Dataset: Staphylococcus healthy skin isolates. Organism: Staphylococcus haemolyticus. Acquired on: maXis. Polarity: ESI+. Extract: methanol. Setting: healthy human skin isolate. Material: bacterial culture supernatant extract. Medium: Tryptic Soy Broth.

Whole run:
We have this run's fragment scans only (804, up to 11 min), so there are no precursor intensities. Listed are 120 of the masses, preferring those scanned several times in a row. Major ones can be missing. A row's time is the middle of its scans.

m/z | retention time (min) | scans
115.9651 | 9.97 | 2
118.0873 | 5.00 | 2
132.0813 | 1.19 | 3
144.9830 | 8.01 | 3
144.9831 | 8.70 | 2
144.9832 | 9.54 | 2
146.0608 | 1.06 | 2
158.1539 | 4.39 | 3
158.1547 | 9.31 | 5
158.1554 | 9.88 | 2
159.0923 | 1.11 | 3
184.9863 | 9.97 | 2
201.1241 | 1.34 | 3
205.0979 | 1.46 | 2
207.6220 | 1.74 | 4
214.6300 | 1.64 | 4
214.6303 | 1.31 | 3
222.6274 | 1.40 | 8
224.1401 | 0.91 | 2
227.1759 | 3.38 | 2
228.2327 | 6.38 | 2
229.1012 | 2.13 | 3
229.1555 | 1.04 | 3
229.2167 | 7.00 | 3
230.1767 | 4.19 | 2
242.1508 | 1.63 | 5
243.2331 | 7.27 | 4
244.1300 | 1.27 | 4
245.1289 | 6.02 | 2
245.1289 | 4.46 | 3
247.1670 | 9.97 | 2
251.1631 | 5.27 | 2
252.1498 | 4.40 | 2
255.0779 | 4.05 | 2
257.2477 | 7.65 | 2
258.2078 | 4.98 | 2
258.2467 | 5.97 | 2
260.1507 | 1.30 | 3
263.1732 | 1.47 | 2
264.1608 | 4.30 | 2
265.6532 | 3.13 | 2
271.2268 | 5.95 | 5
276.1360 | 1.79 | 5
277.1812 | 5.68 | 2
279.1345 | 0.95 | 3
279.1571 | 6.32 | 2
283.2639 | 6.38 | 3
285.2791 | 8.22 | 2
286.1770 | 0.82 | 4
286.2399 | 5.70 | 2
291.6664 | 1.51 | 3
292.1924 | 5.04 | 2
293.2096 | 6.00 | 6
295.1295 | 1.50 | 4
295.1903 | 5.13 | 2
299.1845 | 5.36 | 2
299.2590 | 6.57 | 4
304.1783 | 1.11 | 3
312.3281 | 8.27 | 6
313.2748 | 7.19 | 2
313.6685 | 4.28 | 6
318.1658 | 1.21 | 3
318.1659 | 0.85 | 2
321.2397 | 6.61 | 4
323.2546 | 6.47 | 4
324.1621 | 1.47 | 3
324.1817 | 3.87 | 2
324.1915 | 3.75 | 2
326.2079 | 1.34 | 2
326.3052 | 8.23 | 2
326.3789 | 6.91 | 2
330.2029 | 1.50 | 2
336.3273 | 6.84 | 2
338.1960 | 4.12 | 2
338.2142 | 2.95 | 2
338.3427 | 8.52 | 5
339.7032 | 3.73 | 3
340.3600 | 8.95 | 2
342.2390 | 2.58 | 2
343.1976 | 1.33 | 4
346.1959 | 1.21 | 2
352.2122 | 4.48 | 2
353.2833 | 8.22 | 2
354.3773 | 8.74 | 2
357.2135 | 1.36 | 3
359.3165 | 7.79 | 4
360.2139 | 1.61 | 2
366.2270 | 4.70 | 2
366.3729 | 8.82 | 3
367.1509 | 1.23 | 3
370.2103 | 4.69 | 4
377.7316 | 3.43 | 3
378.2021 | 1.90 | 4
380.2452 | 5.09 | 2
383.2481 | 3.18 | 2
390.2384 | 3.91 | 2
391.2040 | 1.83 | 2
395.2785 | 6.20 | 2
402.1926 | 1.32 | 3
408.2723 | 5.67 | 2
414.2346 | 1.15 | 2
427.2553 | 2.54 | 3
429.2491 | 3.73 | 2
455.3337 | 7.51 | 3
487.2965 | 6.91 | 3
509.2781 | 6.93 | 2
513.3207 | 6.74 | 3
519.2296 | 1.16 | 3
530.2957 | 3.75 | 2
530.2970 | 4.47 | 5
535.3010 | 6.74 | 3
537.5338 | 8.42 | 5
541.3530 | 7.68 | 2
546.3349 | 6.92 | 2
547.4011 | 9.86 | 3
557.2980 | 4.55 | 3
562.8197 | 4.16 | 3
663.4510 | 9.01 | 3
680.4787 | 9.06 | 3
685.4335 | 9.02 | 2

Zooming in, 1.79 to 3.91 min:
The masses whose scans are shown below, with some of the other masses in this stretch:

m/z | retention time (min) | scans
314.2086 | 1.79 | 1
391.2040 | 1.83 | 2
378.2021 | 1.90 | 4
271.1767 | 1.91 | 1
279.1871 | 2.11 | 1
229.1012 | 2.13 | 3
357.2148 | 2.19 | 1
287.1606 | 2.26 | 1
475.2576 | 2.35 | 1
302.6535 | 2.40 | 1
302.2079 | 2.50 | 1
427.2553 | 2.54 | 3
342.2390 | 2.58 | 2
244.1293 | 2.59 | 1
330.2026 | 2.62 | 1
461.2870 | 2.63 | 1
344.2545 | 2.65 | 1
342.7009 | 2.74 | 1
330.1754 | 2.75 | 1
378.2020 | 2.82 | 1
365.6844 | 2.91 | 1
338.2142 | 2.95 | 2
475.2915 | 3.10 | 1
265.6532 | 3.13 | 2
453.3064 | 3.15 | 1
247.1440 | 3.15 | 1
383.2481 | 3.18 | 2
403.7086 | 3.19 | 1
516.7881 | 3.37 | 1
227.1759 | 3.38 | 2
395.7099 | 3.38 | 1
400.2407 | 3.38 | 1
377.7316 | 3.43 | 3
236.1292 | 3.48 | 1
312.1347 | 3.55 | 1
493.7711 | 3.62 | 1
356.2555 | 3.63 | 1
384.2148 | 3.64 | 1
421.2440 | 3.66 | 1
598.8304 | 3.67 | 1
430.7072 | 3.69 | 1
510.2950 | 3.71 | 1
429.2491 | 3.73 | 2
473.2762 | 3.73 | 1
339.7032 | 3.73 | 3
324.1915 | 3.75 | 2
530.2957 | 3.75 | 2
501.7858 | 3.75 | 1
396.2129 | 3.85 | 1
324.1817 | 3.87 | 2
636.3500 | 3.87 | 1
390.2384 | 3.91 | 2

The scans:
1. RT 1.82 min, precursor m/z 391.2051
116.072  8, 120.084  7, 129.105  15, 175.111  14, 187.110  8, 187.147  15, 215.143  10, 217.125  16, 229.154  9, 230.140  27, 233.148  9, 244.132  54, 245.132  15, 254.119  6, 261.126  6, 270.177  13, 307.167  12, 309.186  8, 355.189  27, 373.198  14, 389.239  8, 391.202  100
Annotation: C17H31N2O8+; most likely C17H30N2O8 as [M+H]+. No structure assigned. A better scan would help confirm this.
Fragment ions:
  116.072 C5H10NO2+
  175.111 C12H15O+
  187.147 C14H19+
  215.143 C15H19O+
  229.154 C11H21N2O3+ loss of C6H10O5
  233.148 C10H21N2O4+ loss of C7H10O4
  244.132 C15H18NO2+
  307.167 C16H23N2O4+
  355.189 C17H27N2O6+ loss of 2 H2O
  373.198 C17H29N2O7+ loss of H2O

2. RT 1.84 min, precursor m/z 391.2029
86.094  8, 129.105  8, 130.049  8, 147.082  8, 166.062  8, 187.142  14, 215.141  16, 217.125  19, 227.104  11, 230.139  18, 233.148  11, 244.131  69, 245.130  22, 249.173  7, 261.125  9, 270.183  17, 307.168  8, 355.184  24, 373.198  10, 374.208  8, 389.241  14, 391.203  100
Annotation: Tentative formulas, best first: C21H31N2O3S+, score 0.09. Losses from the precursor: 2 H2O to 355.184.

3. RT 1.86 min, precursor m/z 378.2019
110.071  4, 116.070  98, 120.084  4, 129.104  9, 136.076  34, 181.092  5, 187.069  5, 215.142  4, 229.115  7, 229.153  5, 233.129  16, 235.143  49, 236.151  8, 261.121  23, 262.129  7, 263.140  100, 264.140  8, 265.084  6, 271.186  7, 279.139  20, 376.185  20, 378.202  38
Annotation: Tentatively Tyr-Val-Pro, CC(C)C(NC(=O)C(N)Cc1ccc(O)cc1)C(=O)N1CCCC1C(=O)O or a related isomer (C19H27N3O5, [M+H]+).
Fragment ions:
  110.071 C5H8N3+
  116.070 C5H10NO2+
  136.076 C8H10NO+
  215.142 C15H19O+ loss of C4H9N3O4
  229.153 C11H21N2O3+ loss of C8H7NO2
  233.129 C13H17N2O2+ loss of C6H11NO3
  235.143 C13H19N2O2+ loss of C6H9NO3
  261.121 C14H17N2O3+ loss of C5H11NO2
  263.140 C14H19N2O3+ loss of C5H9NO2
  264.140 C18H18NO+
  265.084 C12H13N2O5+ loss of C7H15N
  378.202 C19H28N3O5+ precursor

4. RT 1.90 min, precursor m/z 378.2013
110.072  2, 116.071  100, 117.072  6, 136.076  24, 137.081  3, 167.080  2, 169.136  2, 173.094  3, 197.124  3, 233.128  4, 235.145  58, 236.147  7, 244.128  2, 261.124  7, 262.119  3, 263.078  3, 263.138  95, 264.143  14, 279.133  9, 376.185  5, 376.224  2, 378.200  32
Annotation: Tentatively Val-Tyr-Pro, CC(C)C(N)C(=O)NC(Cc1ccc(O)cc1)C(=O)N1CCCC1C(=O)O or a related isomer (C19H27N3O5, [M+H]+). Likely class: Carboxylic acids and derivatives.
Chance of each structure for C19H27N3O5 [M+H]+:
  Val-Tyr-Pro, CC(C)C(N)C(=O)NC(Cc1ccc(O)cc1)C(=O)N1CCCC1C(=O)O, p=13%
  Tyr-Val-Pro, CC(C)C(NC(=O)C(N)Cc1ccc(O)cc1)C(=O)N1CCCC1C(=O)O, p=4%
  not listed, p=83%
Fragment ions:
  116.071 C5H10NO2+
  136.076 C8H10NO+
  261.124 C14H17N2O3+ loss of C5H11NO2
  263.138 C14H19N2O3+ loss of C5H9NO2
  279.133 C14H19N2O4+ loss of C5H9NO
  378.200 C19H28N3O5+ precursor

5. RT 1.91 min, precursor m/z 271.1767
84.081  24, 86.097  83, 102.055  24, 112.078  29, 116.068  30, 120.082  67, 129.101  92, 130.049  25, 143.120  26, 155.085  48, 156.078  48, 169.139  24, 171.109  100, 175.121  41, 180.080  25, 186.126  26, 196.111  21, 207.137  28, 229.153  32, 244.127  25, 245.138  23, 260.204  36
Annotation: Low-mass fragments fit 102.055 C4H8NO2+, 86.097 C5H12N+, 84.081 C5H10N+. Possible markers: 86.097 (leucine or isoleucine immonium), 84.081 (lysine or pipecolate immonium).

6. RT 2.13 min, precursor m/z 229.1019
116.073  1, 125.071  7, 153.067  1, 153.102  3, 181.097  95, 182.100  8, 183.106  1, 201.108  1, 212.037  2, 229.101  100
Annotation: Tentatively cyclo(methionylpropyl), CSCCC1NC(=O)C2CCCN2C1=O or a related isomer (C10H16N2O2S, [M+H]+).
Fragment ions:
  125.071 C6H9N2O+ loss of C4H8OS
  181.097 C9H13N2O2+ loss of CH4S
  229.101 C10H17N2O2S+ precursor

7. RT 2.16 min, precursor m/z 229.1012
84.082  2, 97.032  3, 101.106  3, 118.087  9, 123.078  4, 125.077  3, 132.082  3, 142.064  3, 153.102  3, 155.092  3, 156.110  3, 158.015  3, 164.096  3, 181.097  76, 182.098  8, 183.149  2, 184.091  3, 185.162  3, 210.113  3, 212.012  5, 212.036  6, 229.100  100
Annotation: C10H17N2O2S+; most likely C10H16N2O2S as [M+H]+. No structure assigned. A better scan would help confirm this.
Chance of each structure for C10H16N2O2S [M+H]+:
  cyclo(methionylpropyl), CSCCC1NC(=O)C2CCCN2C1=O, p=31%
  not listed, p=69%
Fragment ions:
  101.106 C5H13N2+ loss of C5H4O2S
  118.087 C5H12NO2+ loss of C5H5NS
  181.097 C9H13N2O2+ loss of CH4S
  229.100 C10H17N2O2S+ precursor

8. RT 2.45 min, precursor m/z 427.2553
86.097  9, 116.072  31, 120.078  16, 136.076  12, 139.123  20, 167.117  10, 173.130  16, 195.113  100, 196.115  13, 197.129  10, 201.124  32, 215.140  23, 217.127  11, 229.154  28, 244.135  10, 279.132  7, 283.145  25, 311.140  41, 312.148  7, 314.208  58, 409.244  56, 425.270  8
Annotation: Tentative composition C20H35N4O6+. A better scan would help confirm this.
Fragment ions:
  86.097 C5H12N+
  116.072 C5H10NO2+
  136.076 C8H10NO+
  139.123 C8H15N2+
  167.117 C9H15N2O+
  195.113 C10H15N2O2+
  197.129 C10H17N2O2+
  201.124 C9H17N2O3+
  217.127 C8H17N4O3+
  229.154 C11H21N2O3+ loss of C9H14N2O3
  283.145 C17H19N2O2+
  314.208 C15H28N3O4+ loss of C5H7NO2
  409.244 C20H33N4O5+ loss of H2O

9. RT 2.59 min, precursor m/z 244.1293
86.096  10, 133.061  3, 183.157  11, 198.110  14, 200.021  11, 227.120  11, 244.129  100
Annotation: Tentative composition C10H18N3O4+. A better scan would help confirm this.

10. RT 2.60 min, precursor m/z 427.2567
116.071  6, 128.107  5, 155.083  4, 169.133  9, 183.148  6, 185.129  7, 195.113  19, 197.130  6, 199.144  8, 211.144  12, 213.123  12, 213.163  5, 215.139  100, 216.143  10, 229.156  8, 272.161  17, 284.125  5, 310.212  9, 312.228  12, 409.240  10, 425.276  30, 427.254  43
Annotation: Tentative composition C20H35N4O6+.
Fragment ions:
  116.071 C5H10NO2+
  128.107 C7H14NO+
  155.083 C7H11N2O2+
  169.133 C9H17N2O+
  183.148 C10H19N2O+
  185.129 C9H17N2O2+
  195.113 C10H15N2O2+
  199.144 C10H19N2O2+
  211.144 C11H19N2O2+
  213.123 C10H17N2O3+
  213.163 C16H21+
  215.139 C10H19N2O3+
  272.161 C12H22N3O4+ loss of C8H13NO2
  310.212 C16H28N3O3+ loss of C4H7NO3
  312.228 C16H30N3O3+ loss of C4H5NO3
  409.240 C20H33N4O5+ loss of H2O
  427.254 C20H35N4O6+ precursor

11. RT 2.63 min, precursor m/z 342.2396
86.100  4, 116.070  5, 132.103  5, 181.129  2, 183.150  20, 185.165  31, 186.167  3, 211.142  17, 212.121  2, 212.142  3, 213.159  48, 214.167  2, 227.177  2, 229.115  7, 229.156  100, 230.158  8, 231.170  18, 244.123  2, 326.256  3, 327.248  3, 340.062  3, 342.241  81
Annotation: Tentatively diprotin A, CCC(C)C(N)C(=O)N1CCCC1C(=O)NC(C(=O)O)C(C)CC or a related isomer (C17H31N3O4, [M+H]+).
Chance of each structure for C17H31N3O4 [M+H]+:
  diprotin A, CCC(C)C(N)C(=O)N1CCCC1C(=O)NC(C(=O)O)C(C)CC, p=15%
  not listed, p=85%
Fragment ions:
  116.070 C5H10NO2+
  132.103 C6H14NO2+
  183.150 C10H19N2O+ loss of C7H13NO3
  185.165 C10H21N2O+ loss of C7H11NO3
  211.142 C11H19N2O2+ loss of C6H13NO2
  213.159 C11H21N2O2+ loss of C6H11NO2
  229.115 C10H17N2O4+ loss of C7H15N
  229.156 C11H21N2O3+ loss of C6H11NO
  231.170 C11H23N2O3+ loss of C6H9NO
  342.241 C17H32N3O4+ precursor

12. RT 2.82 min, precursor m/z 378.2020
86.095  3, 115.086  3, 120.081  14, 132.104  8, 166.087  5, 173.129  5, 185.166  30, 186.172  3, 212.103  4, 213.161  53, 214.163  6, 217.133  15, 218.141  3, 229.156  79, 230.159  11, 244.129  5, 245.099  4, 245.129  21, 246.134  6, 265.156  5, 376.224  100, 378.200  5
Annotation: Tentative composition C19H28N3O5+. The call may need more than this one scan.
Chance of each structure for C19H27N3O5 [M+H]+:
  Tyr-Pro-Val, CC(C)C(NC(=O)C1CCCN1C(=O)C(N)Cc1ccc(O)cc1)C(=O)O, p=40%
  not listed, p=60%
Fragment ions:
  120.081 C8H10N+
  132.104 C6H14NO2+
  166.087 C9H12NO2+
  173.129 C8H17N2O2+
  185.166 C10H21N2O+ loss of C9H7NO4
  212.103 C9H14N3O3+ loss of C10H14O2
  217.133 C13H17N2O+ loss of C6H11NO4
  244.129 C10H18N3O4+ loss of C9H10O
  245.129 C14H17N2O2+ loss of C5H11NO3
  265.156 C14H21N2O3+ loss of C5H7NO2
  378.200 C19H28N3O5+ precursor

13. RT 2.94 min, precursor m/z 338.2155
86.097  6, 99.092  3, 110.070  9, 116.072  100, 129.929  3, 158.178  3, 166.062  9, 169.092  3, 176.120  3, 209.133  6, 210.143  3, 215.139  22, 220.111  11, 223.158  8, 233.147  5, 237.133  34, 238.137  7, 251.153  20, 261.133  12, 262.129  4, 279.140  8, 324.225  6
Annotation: Tentative formulas, best first: C15H32NO7+, score 0.33. Low-mass fragments fit 116.072 C5H10NO2+, 86.097 C5H12N+.

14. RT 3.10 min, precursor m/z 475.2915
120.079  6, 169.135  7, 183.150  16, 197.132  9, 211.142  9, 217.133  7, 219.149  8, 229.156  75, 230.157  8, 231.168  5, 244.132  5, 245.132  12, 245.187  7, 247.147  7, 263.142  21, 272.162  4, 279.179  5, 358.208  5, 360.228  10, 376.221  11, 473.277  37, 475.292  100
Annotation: Tentative composition C23H40N4NaO5+. This ion alone may not settle the call.
Fragment ions:
  169.135 C9H17N2O+
  183.150 C10H19N2O+
  231.168 C11H23N2O3+
  263.142 C14H19N2O3+
  475.292 C23H40N4NaO5+ precursor

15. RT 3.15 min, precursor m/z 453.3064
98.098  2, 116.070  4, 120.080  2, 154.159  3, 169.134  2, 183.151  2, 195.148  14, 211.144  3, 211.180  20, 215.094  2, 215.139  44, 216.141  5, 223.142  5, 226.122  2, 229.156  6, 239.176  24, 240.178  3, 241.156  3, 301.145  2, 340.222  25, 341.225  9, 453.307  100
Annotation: C23H41N4O5+; most likely C23H40N4O5 as [M+H]+. No structure assigned.
Fragment ions:
  116.070 C5H10NO2+
  120.080 C8H10N+
  154.159 C10H20N+
  195.148 C11H19N2O+
  211.144 C11H19N2O2+
  211.180 C12H23N2O+
  215.139 C10H19N2O3+
  226.122 C15H16NO+
  239.176 C13H23N2O2+
  340.222 C17H30N3O4+ loss of C6H11NO
  453.307 C23H41N4O5+ precursor

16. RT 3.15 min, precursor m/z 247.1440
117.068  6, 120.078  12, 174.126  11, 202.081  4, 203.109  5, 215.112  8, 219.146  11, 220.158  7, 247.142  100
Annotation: Tentative composition C14H19N2O2+.

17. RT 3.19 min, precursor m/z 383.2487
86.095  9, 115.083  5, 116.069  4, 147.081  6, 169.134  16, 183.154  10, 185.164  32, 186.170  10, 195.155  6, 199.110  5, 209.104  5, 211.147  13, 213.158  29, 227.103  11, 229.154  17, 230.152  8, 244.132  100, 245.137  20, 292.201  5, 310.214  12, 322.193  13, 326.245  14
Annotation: Low-mass fragments fit 86.095 C5H12N+.

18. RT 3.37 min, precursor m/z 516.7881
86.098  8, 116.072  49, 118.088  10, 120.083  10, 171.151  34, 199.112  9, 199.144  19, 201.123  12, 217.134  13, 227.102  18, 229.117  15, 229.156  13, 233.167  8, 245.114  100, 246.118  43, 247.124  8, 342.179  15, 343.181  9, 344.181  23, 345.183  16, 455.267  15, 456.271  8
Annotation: Low-mass fragments fit 171.151 C9H19N2O+, 116.072 C5H10NO2+, 86.098 C5H12N+.

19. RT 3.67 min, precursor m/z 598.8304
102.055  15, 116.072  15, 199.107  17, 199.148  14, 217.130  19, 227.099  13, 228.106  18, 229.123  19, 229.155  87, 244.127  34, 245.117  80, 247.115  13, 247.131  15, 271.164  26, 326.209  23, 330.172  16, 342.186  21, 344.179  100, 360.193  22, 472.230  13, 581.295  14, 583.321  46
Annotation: Low-mass fragments fit 116.072 C5H10NO2+, 102.055 C4H8NO2+.

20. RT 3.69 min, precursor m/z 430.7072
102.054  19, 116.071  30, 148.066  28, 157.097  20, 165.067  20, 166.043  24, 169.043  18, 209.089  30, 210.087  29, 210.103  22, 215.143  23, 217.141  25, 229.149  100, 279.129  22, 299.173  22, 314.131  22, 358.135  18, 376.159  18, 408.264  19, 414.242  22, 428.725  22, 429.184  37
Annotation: Low-mass fragments fit 116.071 C5H10NO2+, 102.054 C4H8NO2+.

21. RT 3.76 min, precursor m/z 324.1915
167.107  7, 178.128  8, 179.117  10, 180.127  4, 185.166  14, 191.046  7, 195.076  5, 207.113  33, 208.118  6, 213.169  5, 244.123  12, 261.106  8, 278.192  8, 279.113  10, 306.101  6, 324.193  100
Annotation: Tentative composition C16H26N3O4+. A better scan would help confirm this.
Fragment ions:
  167.107 C10H15O2+ loss of C6H11N3O2
  179.117 C10H15N2O+ loss of C6H11NO3
  185.166 C10H21N2O+ loss of C6H5NO3
  195.076 C9H11N2O3+ loss of C7H15NO
  207.113 C11H15N2O2+ loss of C5H11NO2
  324.193 C16H26N3O4+ precursor

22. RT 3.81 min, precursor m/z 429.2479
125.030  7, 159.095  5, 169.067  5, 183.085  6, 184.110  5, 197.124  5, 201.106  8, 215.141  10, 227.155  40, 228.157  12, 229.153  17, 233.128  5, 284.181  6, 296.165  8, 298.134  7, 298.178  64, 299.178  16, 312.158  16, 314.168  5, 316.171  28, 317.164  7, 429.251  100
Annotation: Tentative formulas, best first: C23H33N4O4+, score 0.09.

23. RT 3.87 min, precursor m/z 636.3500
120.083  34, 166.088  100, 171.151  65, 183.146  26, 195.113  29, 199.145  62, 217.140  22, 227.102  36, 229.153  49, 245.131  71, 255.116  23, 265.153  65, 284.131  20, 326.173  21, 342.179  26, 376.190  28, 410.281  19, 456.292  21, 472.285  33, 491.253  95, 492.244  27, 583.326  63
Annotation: Losses from the precursor: C6H12O6 to 456.292. Low-mass fragments fit 171.151 C9H19N2O+.

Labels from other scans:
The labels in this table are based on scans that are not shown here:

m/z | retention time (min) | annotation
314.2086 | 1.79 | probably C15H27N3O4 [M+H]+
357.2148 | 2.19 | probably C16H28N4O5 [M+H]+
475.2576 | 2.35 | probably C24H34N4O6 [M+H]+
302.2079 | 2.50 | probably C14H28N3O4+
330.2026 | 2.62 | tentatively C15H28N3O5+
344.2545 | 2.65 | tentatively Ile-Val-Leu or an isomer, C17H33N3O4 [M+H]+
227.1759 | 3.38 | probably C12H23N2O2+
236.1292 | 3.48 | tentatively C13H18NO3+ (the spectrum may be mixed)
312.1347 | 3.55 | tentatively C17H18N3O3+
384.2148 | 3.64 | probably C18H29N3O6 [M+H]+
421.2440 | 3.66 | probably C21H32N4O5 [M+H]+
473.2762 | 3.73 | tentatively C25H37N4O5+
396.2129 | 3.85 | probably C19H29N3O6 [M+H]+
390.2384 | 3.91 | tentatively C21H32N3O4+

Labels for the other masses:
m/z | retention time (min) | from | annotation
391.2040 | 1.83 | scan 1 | probably C17H30N2O8 [M+H]+
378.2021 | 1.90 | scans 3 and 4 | tentatively Tyr-Val-Pro or an isomer, C19H27N3O5 [M+H]+
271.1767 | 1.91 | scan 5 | unknown
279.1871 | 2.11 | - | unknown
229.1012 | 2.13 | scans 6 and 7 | tentatively cyclo(methionylpropyl) or an isomer, C10H16N2O2S [M+H]+
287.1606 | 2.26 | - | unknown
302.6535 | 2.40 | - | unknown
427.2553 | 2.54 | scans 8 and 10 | tentatively C20H35N4O6+
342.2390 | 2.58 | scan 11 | tentatively diprotin A or an isomer, C17H31N3O4 [M+H]+
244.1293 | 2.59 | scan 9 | tentatively C10H18N3O4+
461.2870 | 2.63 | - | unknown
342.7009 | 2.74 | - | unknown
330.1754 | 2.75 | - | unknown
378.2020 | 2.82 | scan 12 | tentatively C19H28N3O5+
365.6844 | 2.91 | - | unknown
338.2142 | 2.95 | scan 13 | unknown
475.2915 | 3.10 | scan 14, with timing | probably [M+Na]+ of the molecule that gives 453.3064 (C23H40N4O5)
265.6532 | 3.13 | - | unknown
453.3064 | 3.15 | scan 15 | probably C23H40N4O5 [M+H]+
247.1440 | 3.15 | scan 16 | tentatively C14H19N2O2+
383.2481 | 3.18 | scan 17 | unknown
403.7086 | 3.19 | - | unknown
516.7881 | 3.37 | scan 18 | unknown
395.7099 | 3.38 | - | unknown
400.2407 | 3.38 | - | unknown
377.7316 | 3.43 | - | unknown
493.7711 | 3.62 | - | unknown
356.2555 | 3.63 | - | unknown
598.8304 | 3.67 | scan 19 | unknown
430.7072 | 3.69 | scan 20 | unknown
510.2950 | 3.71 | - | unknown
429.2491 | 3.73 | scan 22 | unknown
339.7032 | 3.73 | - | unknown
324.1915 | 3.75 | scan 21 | tentatively C16H26N3O4+
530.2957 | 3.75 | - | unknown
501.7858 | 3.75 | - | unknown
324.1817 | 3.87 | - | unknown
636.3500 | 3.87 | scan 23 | unknown

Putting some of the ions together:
- At 3.15 min, 2 masses probably come from one molecule, C23H40N4O5: 453.3064 [M+H]+ and 475.2915 [M+Na]+.